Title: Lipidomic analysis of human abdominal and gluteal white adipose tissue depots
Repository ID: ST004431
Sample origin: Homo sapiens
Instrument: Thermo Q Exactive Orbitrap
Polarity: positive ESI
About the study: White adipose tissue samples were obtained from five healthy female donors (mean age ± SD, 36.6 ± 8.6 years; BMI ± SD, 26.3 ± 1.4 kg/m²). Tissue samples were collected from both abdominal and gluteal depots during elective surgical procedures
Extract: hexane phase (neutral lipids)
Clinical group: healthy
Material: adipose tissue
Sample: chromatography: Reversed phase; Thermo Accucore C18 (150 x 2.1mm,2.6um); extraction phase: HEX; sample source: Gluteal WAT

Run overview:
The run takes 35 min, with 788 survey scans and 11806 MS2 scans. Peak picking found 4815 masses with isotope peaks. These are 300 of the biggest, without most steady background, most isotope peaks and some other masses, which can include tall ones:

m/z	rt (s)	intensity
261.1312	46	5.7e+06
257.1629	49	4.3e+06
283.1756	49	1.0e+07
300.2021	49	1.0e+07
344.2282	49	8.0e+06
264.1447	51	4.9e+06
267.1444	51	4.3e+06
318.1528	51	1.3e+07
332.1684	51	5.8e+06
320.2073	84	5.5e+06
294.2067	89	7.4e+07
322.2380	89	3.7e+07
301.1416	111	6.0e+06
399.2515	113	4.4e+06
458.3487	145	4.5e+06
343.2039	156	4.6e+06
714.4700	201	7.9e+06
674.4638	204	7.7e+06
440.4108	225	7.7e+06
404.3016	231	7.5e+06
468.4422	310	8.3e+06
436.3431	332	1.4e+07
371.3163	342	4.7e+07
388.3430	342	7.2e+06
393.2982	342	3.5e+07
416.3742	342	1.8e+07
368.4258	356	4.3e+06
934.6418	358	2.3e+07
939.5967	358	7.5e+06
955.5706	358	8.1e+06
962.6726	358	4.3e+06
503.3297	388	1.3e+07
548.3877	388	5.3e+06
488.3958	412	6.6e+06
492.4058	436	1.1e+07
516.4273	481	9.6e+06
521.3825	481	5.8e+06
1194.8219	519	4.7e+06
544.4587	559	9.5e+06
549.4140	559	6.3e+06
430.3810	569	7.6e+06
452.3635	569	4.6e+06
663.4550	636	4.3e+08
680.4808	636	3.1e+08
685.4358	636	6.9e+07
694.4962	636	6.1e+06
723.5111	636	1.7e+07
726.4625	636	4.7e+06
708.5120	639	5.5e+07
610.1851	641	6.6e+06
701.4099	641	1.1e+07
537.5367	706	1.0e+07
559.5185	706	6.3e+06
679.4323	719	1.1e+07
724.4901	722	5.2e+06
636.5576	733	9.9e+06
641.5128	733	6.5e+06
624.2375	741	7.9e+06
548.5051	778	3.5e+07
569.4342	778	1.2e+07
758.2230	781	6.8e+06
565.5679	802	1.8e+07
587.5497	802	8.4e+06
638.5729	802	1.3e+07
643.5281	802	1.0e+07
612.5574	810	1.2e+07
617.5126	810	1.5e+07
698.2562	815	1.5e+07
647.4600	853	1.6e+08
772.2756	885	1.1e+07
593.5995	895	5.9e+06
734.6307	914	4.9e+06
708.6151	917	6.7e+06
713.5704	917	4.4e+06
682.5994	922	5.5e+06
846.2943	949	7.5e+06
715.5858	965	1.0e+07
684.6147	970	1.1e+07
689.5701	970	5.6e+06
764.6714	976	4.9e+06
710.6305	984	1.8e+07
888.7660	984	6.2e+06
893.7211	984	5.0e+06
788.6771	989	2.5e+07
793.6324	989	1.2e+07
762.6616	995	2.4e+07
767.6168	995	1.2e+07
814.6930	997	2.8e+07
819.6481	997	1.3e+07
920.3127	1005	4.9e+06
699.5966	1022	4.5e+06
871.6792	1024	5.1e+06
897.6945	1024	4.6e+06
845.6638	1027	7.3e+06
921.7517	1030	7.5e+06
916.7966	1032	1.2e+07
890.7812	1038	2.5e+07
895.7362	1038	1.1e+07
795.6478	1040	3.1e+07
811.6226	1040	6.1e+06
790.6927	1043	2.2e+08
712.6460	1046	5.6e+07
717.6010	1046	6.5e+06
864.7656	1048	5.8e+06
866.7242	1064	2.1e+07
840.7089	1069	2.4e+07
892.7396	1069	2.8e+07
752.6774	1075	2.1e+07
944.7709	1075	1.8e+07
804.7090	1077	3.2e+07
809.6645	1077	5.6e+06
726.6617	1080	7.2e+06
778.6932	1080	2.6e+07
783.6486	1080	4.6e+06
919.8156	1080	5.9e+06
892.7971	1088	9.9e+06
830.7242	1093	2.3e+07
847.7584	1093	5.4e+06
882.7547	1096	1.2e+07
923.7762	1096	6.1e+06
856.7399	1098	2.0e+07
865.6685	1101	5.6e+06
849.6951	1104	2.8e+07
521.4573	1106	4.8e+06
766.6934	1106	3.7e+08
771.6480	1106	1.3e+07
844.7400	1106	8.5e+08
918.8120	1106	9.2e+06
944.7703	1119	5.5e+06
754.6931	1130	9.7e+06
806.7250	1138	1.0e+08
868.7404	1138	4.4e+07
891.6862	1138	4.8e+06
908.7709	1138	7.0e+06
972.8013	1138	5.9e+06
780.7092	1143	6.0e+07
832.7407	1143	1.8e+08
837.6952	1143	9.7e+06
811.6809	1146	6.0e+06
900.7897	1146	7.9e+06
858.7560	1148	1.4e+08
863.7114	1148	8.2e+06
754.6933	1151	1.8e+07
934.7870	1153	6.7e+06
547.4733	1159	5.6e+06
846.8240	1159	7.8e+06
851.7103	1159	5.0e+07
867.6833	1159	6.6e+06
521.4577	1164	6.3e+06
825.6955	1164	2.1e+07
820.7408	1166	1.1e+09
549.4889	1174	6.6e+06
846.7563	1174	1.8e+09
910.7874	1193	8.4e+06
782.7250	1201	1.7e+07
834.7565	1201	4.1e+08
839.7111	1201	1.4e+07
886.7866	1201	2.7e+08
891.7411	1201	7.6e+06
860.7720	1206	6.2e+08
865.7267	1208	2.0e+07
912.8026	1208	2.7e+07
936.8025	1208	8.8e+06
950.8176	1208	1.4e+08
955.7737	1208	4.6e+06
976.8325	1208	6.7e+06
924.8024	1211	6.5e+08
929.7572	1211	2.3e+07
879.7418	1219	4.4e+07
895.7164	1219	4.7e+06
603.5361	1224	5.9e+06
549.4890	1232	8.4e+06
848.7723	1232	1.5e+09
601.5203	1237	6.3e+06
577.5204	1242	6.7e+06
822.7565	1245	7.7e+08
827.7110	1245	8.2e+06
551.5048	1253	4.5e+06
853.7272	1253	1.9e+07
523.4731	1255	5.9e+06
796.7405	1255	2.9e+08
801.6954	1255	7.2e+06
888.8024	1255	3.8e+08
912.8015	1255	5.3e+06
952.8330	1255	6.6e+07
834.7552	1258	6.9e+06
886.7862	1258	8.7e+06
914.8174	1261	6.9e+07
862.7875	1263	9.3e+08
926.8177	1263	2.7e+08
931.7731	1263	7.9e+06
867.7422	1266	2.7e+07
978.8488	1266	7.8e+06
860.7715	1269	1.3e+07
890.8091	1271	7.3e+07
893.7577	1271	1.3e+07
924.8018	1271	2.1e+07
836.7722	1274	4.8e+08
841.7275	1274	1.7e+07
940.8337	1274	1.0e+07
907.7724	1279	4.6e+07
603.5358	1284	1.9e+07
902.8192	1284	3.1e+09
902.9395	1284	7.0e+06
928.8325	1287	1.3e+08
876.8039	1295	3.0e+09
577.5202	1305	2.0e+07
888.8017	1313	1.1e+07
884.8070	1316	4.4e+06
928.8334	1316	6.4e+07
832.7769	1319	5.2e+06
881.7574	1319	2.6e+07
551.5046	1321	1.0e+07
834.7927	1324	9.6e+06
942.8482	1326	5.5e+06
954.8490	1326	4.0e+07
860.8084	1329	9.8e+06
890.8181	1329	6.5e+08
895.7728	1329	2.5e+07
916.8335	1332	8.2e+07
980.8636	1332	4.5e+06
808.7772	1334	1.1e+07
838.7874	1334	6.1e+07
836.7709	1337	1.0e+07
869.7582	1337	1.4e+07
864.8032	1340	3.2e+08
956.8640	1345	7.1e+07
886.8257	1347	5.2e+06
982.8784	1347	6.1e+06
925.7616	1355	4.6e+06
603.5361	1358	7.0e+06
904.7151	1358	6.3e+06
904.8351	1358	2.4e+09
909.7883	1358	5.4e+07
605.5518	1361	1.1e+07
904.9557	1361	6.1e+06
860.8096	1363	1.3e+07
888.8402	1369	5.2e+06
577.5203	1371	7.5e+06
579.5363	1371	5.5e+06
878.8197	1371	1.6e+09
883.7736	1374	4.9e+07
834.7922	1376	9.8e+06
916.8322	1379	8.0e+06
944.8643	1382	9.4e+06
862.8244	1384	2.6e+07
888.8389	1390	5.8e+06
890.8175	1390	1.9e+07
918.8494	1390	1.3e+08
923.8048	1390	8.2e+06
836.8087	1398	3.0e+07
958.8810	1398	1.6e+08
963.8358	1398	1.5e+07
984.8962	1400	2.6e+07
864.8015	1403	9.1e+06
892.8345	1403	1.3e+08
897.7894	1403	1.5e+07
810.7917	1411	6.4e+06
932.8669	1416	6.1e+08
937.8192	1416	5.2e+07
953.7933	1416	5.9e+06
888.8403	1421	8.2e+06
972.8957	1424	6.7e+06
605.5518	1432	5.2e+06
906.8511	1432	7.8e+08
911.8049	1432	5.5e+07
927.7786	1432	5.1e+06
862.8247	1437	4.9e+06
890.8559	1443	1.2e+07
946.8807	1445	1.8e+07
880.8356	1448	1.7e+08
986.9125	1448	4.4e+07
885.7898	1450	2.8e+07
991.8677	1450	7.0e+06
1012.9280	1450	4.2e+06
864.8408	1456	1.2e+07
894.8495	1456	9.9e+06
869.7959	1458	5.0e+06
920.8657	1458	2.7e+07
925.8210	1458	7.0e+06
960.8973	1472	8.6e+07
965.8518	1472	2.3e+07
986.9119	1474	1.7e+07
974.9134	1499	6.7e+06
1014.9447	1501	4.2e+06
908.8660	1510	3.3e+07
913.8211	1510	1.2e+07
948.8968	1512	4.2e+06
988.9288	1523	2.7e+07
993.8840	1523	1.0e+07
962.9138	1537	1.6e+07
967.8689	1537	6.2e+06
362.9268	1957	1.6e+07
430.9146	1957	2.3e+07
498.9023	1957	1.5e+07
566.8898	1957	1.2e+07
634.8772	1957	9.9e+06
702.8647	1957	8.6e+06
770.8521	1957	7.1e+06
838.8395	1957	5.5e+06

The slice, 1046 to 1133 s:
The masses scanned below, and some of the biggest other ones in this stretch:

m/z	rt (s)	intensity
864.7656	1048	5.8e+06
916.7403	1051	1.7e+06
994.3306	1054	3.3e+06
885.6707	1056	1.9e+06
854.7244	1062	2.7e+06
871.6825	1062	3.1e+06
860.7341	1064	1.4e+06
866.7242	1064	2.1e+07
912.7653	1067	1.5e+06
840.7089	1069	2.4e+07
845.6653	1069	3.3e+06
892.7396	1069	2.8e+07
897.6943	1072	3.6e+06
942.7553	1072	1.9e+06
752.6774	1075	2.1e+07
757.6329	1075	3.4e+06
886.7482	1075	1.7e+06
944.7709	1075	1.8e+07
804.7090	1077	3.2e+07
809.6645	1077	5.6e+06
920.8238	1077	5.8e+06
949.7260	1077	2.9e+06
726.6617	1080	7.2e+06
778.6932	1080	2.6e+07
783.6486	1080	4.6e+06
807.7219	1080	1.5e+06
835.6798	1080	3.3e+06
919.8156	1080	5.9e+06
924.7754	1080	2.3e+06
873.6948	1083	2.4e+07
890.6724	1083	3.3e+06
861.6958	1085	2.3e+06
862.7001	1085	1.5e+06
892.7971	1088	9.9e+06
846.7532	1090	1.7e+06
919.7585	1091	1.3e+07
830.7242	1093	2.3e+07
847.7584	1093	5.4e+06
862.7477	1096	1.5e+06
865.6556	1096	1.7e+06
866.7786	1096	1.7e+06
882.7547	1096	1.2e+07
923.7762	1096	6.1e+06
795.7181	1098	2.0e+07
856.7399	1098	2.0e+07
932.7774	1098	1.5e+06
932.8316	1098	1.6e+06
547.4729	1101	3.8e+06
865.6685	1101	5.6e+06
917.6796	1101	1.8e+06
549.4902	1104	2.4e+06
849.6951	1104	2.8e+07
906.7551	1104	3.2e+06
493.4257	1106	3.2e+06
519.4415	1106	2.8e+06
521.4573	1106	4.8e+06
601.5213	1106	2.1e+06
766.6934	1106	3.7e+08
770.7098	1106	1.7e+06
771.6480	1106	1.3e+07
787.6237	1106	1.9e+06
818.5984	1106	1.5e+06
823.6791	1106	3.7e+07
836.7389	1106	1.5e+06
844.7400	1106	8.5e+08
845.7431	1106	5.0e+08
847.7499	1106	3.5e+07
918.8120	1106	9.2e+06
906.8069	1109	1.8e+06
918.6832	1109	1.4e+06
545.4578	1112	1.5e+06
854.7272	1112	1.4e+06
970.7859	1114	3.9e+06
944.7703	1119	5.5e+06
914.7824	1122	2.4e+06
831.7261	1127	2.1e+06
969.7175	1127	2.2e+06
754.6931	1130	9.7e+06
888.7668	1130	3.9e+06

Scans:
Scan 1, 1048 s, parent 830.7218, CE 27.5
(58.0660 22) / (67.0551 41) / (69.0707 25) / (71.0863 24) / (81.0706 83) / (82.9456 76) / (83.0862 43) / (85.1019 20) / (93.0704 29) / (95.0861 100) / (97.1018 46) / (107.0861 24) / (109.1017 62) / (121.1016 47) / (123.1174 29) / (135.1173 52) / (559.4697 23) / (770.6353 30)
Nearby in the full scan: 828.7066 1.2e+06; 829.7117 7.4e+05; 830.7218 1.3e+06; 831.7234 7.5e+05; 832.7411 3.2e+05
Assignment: By mass alone: 109.1017 C8H13+, 107.0861 C8H11+, 97.1018 C7H13+, 95.0861 C7H11+, 93.0704 C7H9+, 85.1019 C6H13+, 83.0862 C6H11+, 81.0706 C6H9+, 71.0863 C5H11+, 69.0707 C5H9+. No confident formula. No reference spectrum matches.

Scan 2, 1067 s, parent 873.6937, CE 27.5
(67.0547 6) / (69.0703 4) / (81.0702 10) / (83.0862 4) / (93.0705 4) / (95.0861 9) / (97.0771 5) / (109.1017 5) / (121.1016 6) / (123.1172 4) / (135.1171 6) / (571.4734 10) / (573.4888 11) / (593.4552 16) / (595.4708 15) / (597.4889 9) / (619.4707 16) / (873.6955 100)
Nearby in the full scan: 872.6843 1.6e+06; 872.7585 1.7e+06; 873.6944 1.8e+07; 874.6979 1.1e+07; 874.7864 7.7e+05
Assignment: Tentative composition C55H94NaO6+.
Annotated peaks: 873.6955 precursor; 619.4707 C39H64NaO4+; 595.4708 C37H64NaO4+; 593.4552 C37H62NaO4+; 109.1017 C8H13+; 95.0861 C7H11+; 93.0705 C7H9+; 83.0862 C6H11+; 81.0702 C6H9+; 69.0703 C5H9+; 67.0547 C5H7+

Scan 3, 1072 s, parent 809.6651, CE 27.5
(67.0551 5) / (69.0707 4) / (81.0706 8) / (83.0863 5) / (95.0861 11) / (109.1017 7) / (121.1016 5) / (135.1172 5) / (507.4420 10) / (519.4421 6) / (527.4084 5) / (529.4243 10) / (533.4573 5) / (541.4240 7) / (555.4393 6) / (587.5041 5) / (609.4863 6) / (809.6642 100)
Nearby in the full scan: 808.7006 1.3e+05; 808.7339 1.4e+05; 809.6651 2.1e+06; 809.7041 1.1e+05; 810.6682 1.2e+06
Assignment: Tentative composition C50H90NaO6+.
Annotated peaks: 809.6642 precursor; 609.4863 C38H66NaO4+; 587.5041 C36H68NaO4+; 555.4393 C34H60NaO4+; 541.4240 C33H58NaO4+; 529.4243 C32H58NaO4+; 527.4084 C32H56NaO4+; 109.1017 C8H13+; 95.0861 C7H11+; 83.0863 C6H11+; 81.0706 C6H9+; 69.0707 C5H9+; 67.0551 C5H7+

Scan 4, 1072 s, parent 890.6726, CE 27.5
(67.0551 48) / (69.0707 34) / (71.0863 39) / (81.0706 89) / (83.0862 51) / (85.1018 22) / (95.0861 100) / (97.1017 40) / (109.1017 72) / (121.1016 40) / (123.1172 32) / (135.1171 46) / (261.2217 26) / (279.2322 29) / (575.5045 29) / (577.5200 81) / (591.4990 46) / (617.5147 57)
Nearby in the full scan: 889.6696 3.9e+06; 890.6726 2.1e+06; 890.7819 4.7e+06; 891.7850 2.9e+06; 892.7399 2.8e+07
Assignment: By mass alone: 109.1017 C8H13+, 97.1017 C7H13+, 95.0861 C7H11+, 85.1018 C6H13+, 83.0862 C6H11+, 81.0706 C6H9+, 71.0863 C5H11+, 69.0707 C5H9+, 67.0551 C5H7+. No confident formula. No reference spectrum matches. The spectrum may be mixed.

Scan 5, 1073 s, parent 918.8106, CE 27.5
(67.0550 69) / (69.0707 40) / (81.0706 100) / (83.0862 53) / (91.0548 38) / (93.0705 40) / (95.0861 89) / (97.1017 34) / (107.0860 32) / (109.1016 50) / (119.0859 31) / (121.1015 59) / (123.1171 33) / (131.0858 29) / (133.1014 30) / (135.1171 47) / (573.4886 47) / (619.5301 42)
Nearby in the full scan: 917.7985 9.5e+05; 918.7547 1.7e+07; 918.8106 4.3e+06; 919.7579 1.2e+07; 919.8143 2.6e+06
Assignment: C57H108NO7+; most likely C57H104O7 as [M+NH4]+. No structure assigned. Estimated probability 0.80. The spectrum may be mixed.
Annotated peaks: 573.4886 C37H65O4+; 133.1014 C10H13+; 131.0858 C10H11+; 119.0859 C9H11+; 109.1016 C8H13+; 107.0860 C8H11+; 97.1017 C7H13+; 95.0861 C7H11+; 93.0705 C7H9+; 91.0548 C7H7+; 83.0862 C6H11+; 81.0706 C6H9+; 69.0707 C5H9+; 67.0550 C5H7+

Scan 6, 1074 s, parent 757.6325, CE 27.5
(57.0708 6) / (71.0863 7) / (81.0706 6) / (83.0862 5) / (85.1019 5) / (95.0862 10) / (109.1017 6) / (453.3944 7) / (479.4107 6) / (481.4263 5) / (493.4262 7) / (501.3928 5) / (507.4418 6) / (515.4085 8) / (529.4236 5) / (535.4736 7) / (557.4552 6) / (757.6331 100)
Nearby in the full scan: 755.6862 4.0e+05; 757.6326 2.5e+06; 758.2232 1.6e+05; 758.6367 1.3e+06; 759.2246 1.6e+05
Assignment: Tentative composition C46H86NaO6+.
Annotated peaks: 757.6331 precursor; 557.4552 C34H62NaO4+; 529.4236 C32H58NaO4+; 515.4085 C31H56NaO4+; 501.3928 C30H54NaO4+; 453.3944 C26H54NaO4+; 109.1017 C8H13+; 95.0862 C7H11+; 85.1019 C6H13+; 83.0862 C6H11+; 81.0706 C6H9+; 71.0863 C5H11+; 57.0708 C4H9+

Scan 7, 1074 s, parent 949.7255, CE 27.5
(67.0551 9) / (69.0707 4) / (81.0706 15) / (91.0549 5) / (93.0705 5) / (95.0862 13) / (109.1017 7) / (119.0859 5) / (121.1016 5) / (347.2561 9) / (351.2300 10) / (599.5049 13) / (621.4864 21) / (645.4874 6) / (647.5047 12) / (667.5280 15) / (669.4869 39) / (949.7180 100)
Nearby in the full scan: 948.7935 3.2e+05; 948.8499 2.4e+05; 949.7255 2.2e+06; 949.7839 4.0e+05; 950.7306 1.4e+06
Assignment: By mass alone: 119.0859 C9H11+, 109.1017 C8H13+, 95.0862 C7H11+, 93.0705 C7H9+, 91.0549 C7H7+, 81.0706 C6H9+, 69.0707 C5H9+, 67.0551 C5H7+. No confident formula. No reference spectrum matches.

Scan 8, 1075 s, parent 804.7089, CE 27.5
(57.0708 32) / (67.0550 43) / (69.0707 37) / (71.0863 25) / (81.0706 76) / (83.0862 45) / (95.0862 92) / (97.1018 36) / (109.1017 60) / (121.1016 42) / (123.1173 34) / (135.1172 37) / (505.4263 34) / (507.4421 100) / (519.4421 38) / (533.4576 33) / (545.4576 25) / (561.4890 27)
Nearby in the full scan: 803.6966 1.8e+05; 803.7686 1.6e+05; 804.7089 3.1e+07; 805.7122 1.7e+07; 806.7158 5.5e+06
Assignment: Level 3: TG 47:3 | C50H90O6 | [M+NH4]+.
Annotated peaks: 561.4890 C36H65O4+; 545.4576 C35H61O4+; 533.4576 C34H61O4+; 519.4421 C33H59O4+; 507.4421 C32H59O4+; 505.4263 C32H57O4+; 109.1017 C8H13+; 97.1018 C7H13+; 95.0862 C7H11+; 83.0862 C6H11+; 81.0706 C6H9+; 71.0863 C5H11+; 69.0707 C5H9+; 67.0550 C5H7+; 57.0708 C4H9+

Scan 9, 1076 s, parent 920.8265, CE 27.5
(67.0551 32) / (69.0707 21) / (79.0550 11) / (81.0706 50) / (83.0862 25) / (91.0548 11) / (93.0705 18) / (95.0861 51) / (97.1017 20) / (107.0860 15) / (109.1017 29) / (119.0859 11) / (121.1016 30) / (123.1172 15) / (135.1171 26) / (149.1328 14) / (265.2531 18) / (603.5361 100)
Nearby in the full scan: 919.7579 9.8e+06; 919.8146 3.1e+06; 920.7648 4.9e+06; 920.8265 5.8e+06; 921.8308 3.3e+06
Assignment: By mass alone: 119.0859 C9H11+, 109.1017 C8H13+, 107.0860 C8H11+, 97.1017 C7H13+, 95.0861 C7H11+, 93.0705 C7H9+, 91.0548 C7H7+, 83.0862 C6H11+, 81.0706 C6H9+, 79.0550 C6H7+, 69.0707 C5H9+, 67.0551 C5H7+. No confident formula. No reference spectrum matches.

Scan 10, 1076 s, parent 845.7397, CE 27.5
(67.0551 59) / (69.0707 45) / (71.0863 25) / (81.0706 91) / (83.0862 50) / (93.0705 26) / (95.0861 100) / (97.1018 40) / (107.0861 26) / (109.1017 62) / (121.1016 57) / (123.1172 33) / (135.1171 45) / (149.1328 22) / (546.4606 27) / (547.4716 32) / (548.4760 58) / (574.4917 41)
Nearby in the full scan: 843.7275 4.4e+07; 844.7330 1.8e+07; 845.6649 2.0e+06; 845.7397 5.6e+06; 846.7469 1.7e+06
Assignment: By mass alone: 109.1017 C8H13+, 107.0861 C8H11+, 97.1018 C7H13+, 95.0861 C7H11+, 93.0705 C7H9+, 83.0862 C6H11+, 81.0706 C6H9+, 71.0863 C5H11+, 69.0707 C5H9+, 67.0551 C5H7+. No confident formula. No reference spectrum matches.

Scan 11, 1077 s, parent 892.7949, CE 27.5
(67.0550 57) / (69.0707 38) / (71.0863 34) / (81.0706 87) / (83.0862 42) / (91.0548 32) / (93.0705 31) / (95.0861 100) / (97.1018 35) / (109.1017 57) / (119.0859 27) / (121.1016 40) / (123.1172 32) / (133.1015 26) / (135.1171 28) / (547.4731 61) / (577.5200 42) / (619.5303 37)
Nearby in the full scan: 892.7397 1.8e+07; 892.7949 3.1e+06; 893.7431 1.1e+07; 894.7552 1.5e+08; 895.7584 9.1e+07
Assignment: Tentative composition C55H106NO7+. The spectrum may be mixed.
Annotated peaks: 577.5200 C37H69O4+; 547.4731 C35H63O4+; 133.1015 C10H13+; 119.0859 C9H11+; 109.1017 C8H13+; 97.1018 C7H13+; 95.0861 C7H11+; 93.0705 C7H9+; 91.0548 C7H7+; 83.0862 C6H11+; 81.0706 C6H9+; 71.0863 C5H11+; 69.0707 C5H9+; 67.0550 C5H7+

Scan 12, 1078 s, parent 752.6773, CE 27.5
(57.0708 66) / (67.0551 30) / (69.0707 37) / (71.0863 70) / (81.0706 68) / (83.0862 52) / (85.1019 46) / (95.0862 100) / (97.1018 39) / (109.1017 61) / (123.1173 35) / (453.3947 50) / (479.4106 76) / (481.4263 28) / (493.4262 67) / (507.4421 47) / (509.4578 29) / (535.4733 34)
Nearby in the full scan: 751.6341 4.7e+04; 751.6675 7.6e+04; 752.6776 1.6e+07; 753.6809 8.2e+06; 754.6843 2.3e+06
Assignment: Level 3: TG 43:1 | C46H86O6 | [M+NH4]+.
Annotated peaks: 535.4733 C34H63O4+; 509.4578 C32H61O4+; 507.4421 C32H59O4+; 493.4262 C31H57O4+; 481.4263 C30H57O4+; 479.4106 C30H55O4+; 453.3947 C28H53O4+; 109.1017 C8H13+; 97.1018 C7H13+; 95.0862 C7H11+; 85.1019 C6H13+; 83.0862 C6H11+; 81.0706 C6H9+; 71.0863 C5H11+; 69.0707 C5H9+; 67.0551 C5H7+; 57.0708 C4H9+

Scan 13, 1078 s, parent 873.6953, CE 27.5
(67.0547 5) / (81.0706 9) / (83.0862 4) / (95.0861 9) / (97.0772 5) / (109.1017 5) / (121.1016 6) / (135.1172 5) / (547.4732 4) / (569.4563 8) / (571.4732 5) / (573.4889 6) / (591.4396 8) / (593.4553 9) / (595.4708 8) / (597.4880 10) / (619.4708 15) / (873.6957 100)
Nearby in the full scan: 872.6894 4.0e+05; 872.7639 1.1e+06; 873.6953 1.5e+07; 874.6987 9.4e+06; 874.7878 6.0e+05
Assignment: Tentative composition C55H94NaO6+.
Annotated peaks: 873.6957 precursor; 619.4708 C39H64NaO4+; 597.4880 C37H66NaO4+; 595.4708 C37H64NaO4+; 593.4553 C37H62NaO4+; 591.4396 C37H60NaO4+; 569.4563 C35H62NaO4+; 109.1017 C8H13+; 95.0861 C7H11+; 83.0862 C6H11+; 81.0706 C6H9+; 67.0547 C5H7+

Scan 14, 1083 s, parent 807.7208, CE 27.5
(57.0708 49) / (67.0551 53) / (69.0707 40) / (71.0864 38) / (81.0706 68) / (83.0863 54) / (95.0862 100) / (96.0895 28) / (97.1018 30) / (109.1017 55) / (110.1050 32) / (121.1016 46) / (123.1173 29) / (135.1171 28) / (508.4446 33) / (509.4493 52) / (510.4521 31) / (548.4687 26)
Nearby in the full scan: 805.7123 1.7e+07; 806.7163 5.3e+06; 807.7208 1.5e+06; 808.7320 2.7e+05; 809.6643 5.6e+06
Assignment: The ion is C49H95N2O6+. This ion alone may not settle the call. Estimated probability 0.96.
Annotated peaks: 548.4687 C34H62NO4+; 109.1017 C8H13+; 97.1018 C7H13+; 95.0862 C7H11+; 83.0863 C6H11+; 81.0706 C6H9+; 71.0864 C5H11+; 69.0707 C5H9+; 67.0551 C5H7+; 57.0708 C4H9+

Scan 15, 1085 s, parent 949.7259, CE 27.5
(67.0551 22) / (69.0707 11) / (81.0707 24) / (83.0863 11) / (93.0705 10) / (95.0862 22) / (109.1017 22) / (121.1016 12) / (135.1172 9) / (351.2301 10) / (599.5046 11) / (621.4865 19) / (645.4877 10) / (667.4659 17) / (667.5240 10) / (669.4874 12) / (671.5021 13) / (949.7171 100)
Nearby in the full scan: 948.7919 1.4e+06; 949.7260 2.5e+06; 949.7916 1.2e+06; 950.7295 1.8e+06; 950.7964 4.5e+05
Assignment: By mass alone: 109.1017 C8H13+, 95.0862 C7H11+, 93.0705 C7H9+, 83.0863 C6H11+, 81.0707 C6H9+, 69.0707 C5H9+. No confident formula. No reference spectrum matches.

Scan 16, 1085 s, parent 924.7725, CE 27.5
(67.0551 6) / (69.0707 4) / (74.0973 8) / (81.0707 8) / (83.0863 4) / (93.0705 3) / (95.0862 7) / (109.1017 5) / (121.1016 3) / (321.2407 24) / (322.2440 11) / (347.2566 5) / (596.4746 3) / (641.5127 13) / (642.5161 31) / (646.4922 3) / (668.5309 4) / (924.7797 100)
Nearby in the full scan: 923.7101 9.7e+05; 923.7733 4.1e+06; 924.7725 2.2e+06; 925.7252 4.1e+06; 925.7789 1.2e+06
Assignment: Tentative composition C57H104NaO7+. Estimated probability 0.85. Likely class: Glycerolipids. The selected precursor is its M+1 isotope peak.

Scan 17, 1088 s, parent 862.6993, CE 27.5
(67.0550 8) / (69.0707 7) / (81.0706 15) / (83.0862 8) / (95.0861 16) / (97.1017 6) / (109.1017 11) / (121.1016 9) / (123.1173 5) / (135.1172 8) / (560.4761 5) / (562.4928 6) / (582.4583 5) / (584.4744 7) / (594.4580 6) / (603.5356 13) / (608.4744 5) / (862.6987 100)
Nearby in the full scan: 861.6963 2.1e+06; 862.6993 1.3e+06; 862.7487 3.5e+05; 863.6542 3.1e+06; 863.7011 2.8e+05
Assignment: Tentative composition C54H94NaO6+.

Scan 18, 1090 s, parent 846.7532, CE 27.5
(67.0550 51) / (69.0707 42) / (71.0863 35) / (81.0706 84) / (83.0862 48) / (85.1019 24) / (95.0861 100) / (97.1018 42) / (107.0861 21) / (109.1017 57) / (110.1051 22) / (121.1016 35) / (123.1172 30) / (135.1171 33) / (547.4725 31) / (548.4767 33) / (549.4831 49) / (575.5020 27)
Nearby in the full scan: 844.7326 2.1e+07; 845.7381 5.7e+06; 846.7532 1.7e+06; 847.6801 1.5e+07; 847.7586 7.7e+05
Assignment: C53H100NO6+; most likely C53H96O6 as [M+NH4]+. No structure assigned. Estimated probability 0.94. Likely class: Glycerolipids.
Annotated peaks: 109.1017 C8H13+; 107.0861 C8H11+; 97.1018 C7H13+; 95.0861 C7H11+; 85.1019 C6H13+; 83.0862 C6H11+; 81.0706 C6H9+; 71.0863 C5H11+; 69.0707 C5H9+; 67.0550 C5H7+

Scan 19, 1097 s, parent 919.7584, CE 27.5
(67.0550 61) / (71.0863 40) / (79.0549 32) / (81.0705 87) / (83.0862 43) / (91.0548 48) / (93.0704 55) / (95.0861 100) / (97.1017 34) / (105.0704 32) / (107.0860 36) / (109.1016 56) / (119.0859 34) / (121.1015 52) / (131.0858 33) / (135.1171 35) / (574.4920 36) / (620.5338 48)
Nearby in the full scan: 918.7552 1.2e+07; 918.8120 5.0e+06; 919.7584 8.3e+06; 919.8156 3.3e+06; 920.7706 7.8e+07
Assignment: Tentative composition C59H100NO6+.

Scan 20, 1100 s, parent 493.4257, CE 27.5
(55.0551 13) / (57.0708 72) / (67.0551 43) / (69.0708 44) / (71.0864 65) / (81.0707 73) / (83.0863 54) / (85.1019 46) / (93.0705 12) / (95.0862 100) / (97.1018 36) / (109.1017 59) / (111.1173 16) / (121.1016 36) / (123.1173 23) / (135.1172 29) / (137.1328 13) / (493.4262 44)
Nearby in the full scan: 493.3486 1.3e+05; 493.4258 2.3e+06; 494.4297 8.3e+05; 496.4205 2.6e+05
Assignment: Tentative composition C31H57O4+.
Annotated peaks: 493.4262 precursor; 137.1328 C10H17+; 111.1173 C8H15+; 109.1017 C8H13+; 97.1018 C7H13+; 95.0862 C7H11+; 93.0705 C7H9+; 85.1019 C6H13+; 83.0863 C6H11+; 81.0707 C6H9+; 71.0864 C5H11+; 69.0708 C5H9+; 67.0551 C5H7+; 57.0708 C4H9+; 55.0551 C4H7+

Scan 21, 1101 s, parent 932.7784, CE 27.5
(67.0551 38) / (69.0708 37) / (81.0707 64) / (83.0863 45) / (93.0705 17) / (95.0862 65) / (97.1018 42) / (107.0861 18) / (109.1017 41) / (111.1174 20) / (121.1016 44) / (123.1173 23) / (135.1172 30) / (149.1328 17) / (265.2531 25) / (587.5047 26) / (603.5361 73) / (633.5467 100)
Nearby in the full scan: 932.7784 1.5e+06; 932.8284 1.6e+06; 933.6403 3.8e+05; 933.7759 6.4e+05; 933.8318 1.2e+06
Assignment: By mass alone: 111.1174 C8H15+, 109.1017 C8H13+, 107.0861 C8H11+, 97.1018 C7H13+, 95.0862 C7H11+, 93.0705 C7H9+, 83.0863 C6H11+, 81.0707 C6H9+, 69.0708 C5H9+. No confident formula. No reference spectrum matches. The spectrum may be mixed.

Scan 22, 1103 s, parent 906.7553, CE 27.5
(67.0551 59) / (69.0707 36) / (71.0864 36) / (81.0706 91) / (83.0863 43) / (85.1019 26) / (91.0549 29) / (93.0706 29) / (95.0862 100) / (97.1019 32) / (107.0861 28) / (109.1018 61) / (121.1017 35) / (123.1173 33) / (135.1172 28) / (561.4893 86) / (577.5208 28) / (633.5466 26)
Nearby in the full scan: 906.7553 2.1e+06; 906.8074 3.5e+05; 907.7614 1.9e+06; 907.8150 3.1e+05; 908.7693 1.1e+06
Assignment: [M+NH4]+ of TG 55:8, C58H96O6 (rule-based lipid annotation).
Annotated peaks: 633.5466 C40H73O5+; 577.5208 C37H69O4+; 561.4893 C36H65O4+; 109.1018 C8H13+; 107.0861 C8H11+; 97.1019 C7H13+; 95.0862 C7H11+; 93.0706 C7H9+; 91.0549 C7H7+; 85.1019 C6H13+; 83.0863 C6H11+; 81.0706 C6H9+; 71.0864 C5H11+; 69.0707 C5H9+; 67.0551 C5H7+

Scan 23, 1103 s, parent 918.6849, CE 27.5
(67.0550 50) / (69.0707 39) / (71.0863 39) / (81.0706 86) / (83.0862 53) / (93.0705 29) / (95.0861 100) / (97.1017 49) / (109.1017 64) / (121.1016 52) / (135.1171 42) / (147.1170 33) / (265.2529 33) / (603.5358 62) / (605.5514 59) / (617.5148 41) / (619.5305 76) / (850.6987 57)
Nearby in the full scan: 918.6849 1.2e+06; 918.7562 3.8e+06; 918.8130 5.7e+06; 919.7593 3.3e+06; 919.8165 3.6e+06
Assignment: By mass alone: 147.1170 C11H15+, 109.1017 C8H13+, 97.1017 C7H13+, 95.0861 C7H11+, 93.0705 C7H9+, 83.0862 C6H11+, 81.0706 C6H9+, 71.0863 C5H11+, 69.0707 C5H9+, 67.0550 C5H7+. No confident formula. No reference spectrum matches. The spectrum may be mixed.

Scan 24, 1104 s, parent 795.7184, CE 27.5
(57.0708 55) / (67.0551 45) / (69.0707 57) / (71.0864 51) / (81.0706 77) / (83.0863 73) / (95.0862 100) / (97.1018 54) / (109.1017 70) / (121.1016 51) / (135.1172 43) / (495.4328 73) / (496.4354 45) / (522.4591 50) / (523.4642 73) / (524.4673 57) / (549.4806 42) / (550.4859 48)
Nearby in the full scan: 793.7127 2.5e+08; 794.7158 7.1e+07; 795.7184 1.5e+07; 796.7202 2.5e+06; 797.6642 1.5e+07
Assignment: The ion is C48H95N2O6+. This ion alone may not settle the call. Estimated probability 0.96.
Annotated peaks: 550.4859 C34H64NO4+; 109.1017 C8H13+; 97.1018 C7H13+; 95.0862 C7H11+; 83.0863 C6H11+; 81.0706 C6H9+; 71.0864 C5H11+; 69.0707 C5H9+; 67.0551 C5H7+; 57.0708 C4H9+

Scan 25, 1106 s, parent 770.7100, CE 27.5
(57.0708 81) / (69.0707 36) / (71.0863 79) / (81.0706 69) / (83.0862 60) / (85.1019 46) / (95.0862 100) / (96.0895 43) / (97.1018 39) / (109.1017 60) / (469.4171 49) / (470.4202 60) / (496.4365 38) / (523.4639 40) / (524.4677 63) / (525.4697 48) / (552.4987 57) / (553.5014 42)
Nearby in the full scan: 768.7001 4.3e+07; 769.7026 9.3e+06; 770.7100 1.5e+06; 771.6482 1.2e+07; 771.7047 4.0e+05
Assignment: By mass alone: 109.1017 C8H13+, 97.1018 C7H13+, 95.0862 C7H11+, 85.1019 C6H13+, 83.0862 C6H11+, 81.0706 C6H9+, 71.0863 C5H11+, 69.0707 C5H9+. No confident formula. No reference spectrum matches.

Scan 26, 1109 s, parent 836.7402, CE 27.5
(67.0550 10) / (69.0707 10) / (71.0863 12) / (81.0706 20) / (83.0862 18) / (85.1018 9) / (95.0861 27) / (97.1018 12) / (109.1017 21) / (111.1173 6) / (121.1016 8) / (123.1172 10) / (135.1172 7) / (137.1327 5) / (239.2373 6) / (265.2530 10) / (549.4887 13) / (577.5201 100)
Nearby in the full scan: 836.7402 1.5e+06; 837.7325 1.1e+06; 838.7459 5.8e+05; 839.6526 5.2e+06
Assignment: By mass alone: 111.1173 C8H15+, 109.1017 C8H13+, 97.1018 C7H13+, 95.0861 C7H11+, 85.1018 C6H13+, 83.0862 C6H11+, 81.0706 C6H9+, 71.0863 C5H11+, 69.0707 C5H9+, 67.0550 C5H7+. No confident formula. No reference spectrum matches.

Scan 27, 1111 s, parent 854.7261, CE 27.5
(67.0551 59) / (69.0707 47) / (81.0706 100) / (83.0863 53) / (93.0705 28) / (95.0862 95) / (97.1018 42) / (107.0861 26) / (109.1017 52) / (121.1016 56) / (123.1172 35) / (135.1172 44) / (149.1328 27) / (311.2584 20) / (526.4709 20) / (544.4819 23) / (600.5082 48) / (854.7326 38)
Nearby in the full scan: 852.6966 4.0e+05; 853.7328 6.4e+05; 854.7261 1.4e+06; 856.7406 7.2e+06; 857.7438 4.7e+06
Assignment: C54H96NO6+; most likely C54H92O6 as [M+NH4]+. No structure assigned. Estimated probability 0.93. Likely class: Glycerolipids.
Annotated peaks: 854.7326 precursor; 109.1017 C8H13+; 107.0861 C8H11+; 97.1018 C7H13+; 95.0862 C7H11+; 93.0705 C7H9+; 83.0863 C6H11+; 81.0706 C6H9+; 69.0707 C5H9+; 67.0551 C5H7+

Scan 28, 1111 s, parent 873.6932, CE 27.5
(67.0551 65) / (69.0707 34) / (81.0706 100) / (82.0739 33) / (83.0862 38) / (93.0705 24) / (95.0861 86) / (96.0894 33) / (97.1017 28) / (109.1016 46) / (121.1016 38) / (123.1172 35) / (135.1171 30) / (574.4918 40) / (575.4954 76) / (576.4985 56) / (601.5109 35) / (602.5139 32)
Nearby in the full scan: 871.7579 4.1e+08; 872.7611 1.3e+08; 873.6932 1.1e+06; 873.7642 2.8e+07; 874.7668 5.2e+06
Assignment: Tentative composition C55H94NaO6+. The spectrum may be mixed.
Annotated peaks: 109.1016 C8H13+; 97.1017 C7H13+; 95.0861 C7H11+; 93.0705 C7H9+; 83.0862 C6H11+; 81.0706 C6H9+; 69.0707 C5H9+; 67.0551 C5H7+

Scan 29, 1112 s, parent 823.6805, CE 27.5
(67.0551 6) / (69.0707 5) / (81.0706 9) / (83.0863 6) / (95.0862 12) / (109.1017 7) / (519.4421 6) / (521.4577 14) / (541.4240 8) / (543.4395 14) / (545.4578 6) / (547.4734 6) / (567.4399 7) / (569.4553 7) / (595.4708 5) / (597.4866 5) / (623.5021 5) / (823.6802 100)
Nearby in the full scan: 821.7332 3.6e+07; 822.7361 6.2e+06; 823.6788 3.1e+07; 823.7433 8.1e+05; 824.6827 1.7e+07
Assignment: C51H92NaO6+; most likely C51H92O6 as [M+Na]+. No structure assigned. Estimated probability 0.92. Likely class: Glycerolipids.
Annotated peaks: 823.6802 precursor; 623.5021 C39H68NaO4+; 597.4866 C37H66NaO4+; 595.4708 C37H64NaO4+; 569.4553 C35H62NaO4+; 567.4399 C35H60NaO4+; 543.4395 C33H60NaO4+; 541.4240 C33H58NaO4+; 109.1017 C8H13+; 95.0862 C7H11+; 83.0863 C6H11+; 81.0706 C6H9+; 69.0707 C5H9+; 67.0551 C5H7+

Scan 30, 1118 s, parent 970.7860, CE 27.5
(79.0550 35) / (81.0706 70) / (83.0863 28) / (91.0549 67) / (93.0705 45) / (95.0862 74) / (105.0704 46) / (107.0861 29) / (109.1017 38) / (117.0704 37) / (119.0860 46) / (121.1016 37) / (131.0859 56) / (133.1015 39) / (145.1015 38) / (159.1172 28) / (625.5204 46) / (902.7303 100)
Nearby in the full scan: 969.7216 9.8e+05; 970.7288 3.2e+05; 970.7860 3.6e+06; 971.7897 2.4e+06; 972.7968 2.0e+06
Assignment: The ion is C63H104NO6+. Estimated probability 1.00.
Annotated peaks: 902.7303 C58H96NO6+ (loss of C5H8); 625.5204 C41H69O4+; 159.1172 C12H15+; 145.1015 C11H13+; 133.1015 C10H13+; 131.0859 C10H11+; 119.0860 C9H11+; 117.0704 C9H9+; 109.1017 C8H13+; 107.0861 C8H11+; 105.0704 C8H9+; 95.0862 C7H11+; 93.0705 C7H9+; 91.0549 C7H7+; 83.0863 C6H11+; 81.0706 C6H9+; 79.0550 C6H7+

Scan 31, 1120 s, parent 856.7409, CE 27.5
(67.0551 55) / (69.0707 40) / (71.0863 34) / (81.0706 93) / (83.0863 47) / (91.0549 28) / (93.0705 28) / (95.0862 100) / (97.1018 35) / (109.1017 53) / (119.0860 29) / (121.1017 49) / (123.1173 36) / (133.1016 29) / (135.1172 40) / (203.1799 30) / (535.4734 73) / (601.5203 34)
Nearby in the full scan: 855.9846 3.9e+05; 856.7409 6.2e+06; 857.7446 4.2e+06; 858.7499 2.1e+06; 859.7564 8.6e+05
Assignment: Tentative composition C54H98NO6+.
Annotated peaks: 601.5203 C39H69O4+; 535.4734 C34H63O4+; 203.1799 C15H23+; 133.1016 C10H13+; 119.0860 C9H11+; 109.1017 C8H13+; 97.1018 C7H13+; 95.0862 C7H11+; 93.0705 C7H9+; 91.0549 C7H7+; 83.0863 C6H11+; 81.0706 C6H9+; 71.0863 C5H11+; 69.0707 C5H9+; 67.0551 C5H7+

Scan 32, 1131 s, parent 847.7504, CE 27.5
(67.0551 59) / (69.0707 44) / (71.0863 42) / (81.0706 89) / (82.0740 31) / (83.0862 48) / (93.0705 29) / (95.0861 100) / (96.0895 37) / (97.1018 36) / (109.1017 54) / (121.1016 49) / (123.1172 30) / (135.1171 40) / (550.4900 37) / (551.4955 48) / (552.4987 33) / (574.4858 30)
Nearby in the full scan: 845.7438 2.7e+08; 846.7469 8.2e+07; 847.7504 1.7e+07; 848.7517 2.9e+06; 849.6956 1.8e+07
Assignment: The ion is C52H99N2O6+. This ion alone may not settle the call. Estimated probability 0.97.
Annotated peaks: 574.4858 C36H64NO4+; 109.1017 C8H13+; 97.1018 C7H13+; 95.0861 C7H11+; 93.0705 C7H9+; 83.0862 C6H11+; 81.0706 C6H9+; 71.0863 C5H11+; 69.0707 C5H9+; 67.0551 C5H7+

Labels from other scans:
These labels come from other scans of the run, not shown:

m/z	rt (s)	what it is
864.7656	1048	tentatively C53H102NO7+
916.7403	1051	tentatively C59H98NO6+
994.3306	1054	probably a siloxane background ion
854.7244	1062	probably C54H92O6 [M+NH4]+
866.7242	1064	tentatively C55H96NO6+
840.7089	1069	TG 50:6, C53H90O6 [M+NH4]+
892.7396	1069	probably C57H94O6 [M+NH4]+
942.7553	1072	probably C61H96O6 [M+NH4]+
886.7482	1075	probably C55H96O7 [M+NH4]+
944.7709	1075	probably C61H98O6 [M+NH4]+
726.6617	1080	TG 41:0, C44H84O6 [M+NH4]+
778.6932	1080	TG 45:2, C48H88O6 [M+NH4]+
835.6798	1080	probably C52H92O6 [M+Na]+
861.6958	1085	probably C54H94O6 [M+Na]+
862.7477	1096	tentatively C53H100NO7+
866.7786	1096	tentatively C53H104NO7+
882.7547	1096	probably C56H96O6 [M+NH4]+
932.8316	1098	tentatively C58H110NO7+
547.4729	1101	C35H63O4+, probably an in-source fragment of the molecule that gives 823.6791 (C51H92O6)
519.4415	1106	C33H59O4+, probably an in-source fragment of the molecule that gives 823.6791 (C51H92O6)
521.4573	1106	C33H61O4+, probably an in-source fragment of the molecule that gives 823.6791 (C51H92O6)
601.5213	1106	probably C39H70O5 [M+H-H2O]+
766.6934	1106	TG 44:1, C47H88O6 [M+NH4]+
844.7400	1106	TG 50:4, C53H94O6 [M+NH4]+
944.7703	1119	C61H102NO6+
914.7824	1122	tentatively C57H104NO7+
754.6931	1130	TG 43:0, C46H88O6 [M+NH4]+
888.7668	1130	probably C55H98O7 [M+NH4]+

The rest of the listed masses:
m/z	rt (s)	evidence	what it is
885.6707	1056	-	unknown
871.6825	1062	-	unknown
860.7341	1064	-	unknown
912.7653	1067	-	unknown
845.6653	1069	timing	probably [M+Na]+ of the molecule that gives 840.7089 (TG 50:6)
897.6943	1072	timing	probably [M+Na]+ of the molecule that gives 892.7396 (C57H94O6)
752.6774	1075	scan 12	TG 43:1, C46H86O6 [M+NH4]+
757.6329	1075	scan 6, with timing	probably [M+Na]+ of the molecule that gives 752.6774 (TG 43:1)
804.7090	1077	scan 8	TG 47:3, C50H90O6 [M+NH4]+
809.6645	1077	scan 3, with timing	probably [M+Na]+ of the molecule that gives 804.7090 (TG 47:3)
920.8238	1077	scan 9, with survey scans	probably an isotope peak of 919.8156
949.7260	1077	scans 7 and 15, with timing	probably [M+Na]+ of the molecule that gives 944.7709 (C61H98O6)
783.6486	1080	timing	probably [M+Na]+ of the molecule that gives 778.6932 (TG 45:2)
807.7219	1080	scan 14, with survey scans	probably an isotope peak of 804.7090, and not the ion that its scan alone suggests
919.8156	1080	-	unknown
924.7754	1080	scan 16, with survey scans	probably an isotope peak of 923.7762
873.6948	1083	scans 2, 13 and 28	tentatively C55H94NaO6+
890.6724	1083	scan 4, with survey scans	probably an isotope peak of 889.6693
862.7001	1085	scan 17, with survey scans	probably an isotope peak of 861.6958
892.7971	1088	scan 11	tentatively C55H106NO7+ (the spectrum may be mixed)
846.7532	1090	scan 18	probably C53H96O6 [M+NH4]+
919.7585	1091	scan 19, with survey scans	probably an isotope peak of 918.7552
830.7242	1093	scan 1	unknown
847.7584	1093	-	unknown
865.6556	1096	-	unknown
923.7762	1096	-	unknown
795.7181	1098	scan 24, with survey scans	probably an isotope peak of 792.7092, and not the ion that its scan alone suggests
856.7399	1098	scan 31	tentatively C54H98NO6+
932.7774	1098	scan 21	unknown
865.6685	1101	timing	probably [M+K]+ of the molecule that gives 844.7400 (TG 50:4)
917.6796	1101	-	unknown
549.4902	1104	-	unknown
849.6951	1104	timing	probably [M+Na]+ of the molecule that gives 844.7400 (TG 50:4)
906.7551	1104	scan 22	TG 55:8, C58H96O6 [M+NH4]+
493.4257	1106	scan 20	tentatively C31H57O4+
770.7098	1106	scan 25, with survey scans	probably an isotope peak of 766.6934
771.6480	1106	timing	probably [M+Na]+ of the molecule that gives 766.6934 (TG 44:1)
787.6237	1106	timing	probably [M+K]+ of the molecule that gives 766.6934 (TG 44:1)
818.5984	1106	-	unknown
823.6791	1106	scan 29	probably C51H92O6 [M+Na]+
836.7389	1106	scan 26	unknown
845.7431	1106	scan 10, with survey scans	probably an isotope peak of 844.7400
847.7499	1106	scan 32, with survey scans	probably an isotope peak of 844.7400, and not the ion that its scan alone suggests
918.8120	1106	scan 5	probably C57H104O7 [M+NH4]+ (the spectrum may be mixed)
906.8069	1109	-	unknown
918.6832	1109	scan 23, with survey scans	probably an isotope peak of 917.6796
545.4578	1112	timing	probably an in-source fragment of the molecule that gives 823.6791 (C51H92O6)
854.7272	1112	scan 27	probably C54H92O6 [M+NH4]+
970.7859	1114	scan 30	C63H104NO6+
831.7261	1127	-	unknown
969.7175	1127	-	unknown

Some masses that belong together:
- At 1069 s, 2 masses probably come from one molecule, TG 50:6 (C53H90O6): 840.7089 [M+NH4]+ and 845.6653 [M+Na]+.
- At 1069 s, 2 masses probably come from one molecule, C57H94O6: 892.7396 [M+NH4]+ and 897.6943 [M+Na]+.
- At 1075 s, 2 masses probably come from one molecule, TG 43:1 (C46H86O6): 752.6774 [M+NH4]+ and 757.6329 [M+Na]+.
- At 1075 s, 2 masses probably come from one molecule, C61H98O6: 944.7709 [M+NH4]+ and 949.7260 [M+Na]+.
- At 1077 s, 2 masses probably come from one molecule, TG 47:3 (C50H90O6): 804.7090 [M+NH4]+ and 809.6645 [M+Na]+.
- At 1080 s, 2 masses probably come from one molecule, TG 45:2 (C48H88O6): 778.6932 [M+NH4]+ and 783.6486 [M+Na]+.
- At 1106 s, 3 masses probably come from one molecule, TG 50:4 (C53H94O6): 844.7400 [M+NH4]+, 849.6951 [M+Na]+ and 865.6685 [M+K]+.
- At 1106 s, 3 masses probably come from one molecule, TG 44:1 (C47H88O6): 766.6934 [M+NH4]+, 771.6480 [M+Na]+ and 787.6237 [M+K]+.
- At 1106 s, 5 masses probably come from one molecule, C51H92O6: 823.6791 [M+Na]+, 519.4415 fragment, 521.4573 fragment, 545.4578 fragment and 547.4729 fragment.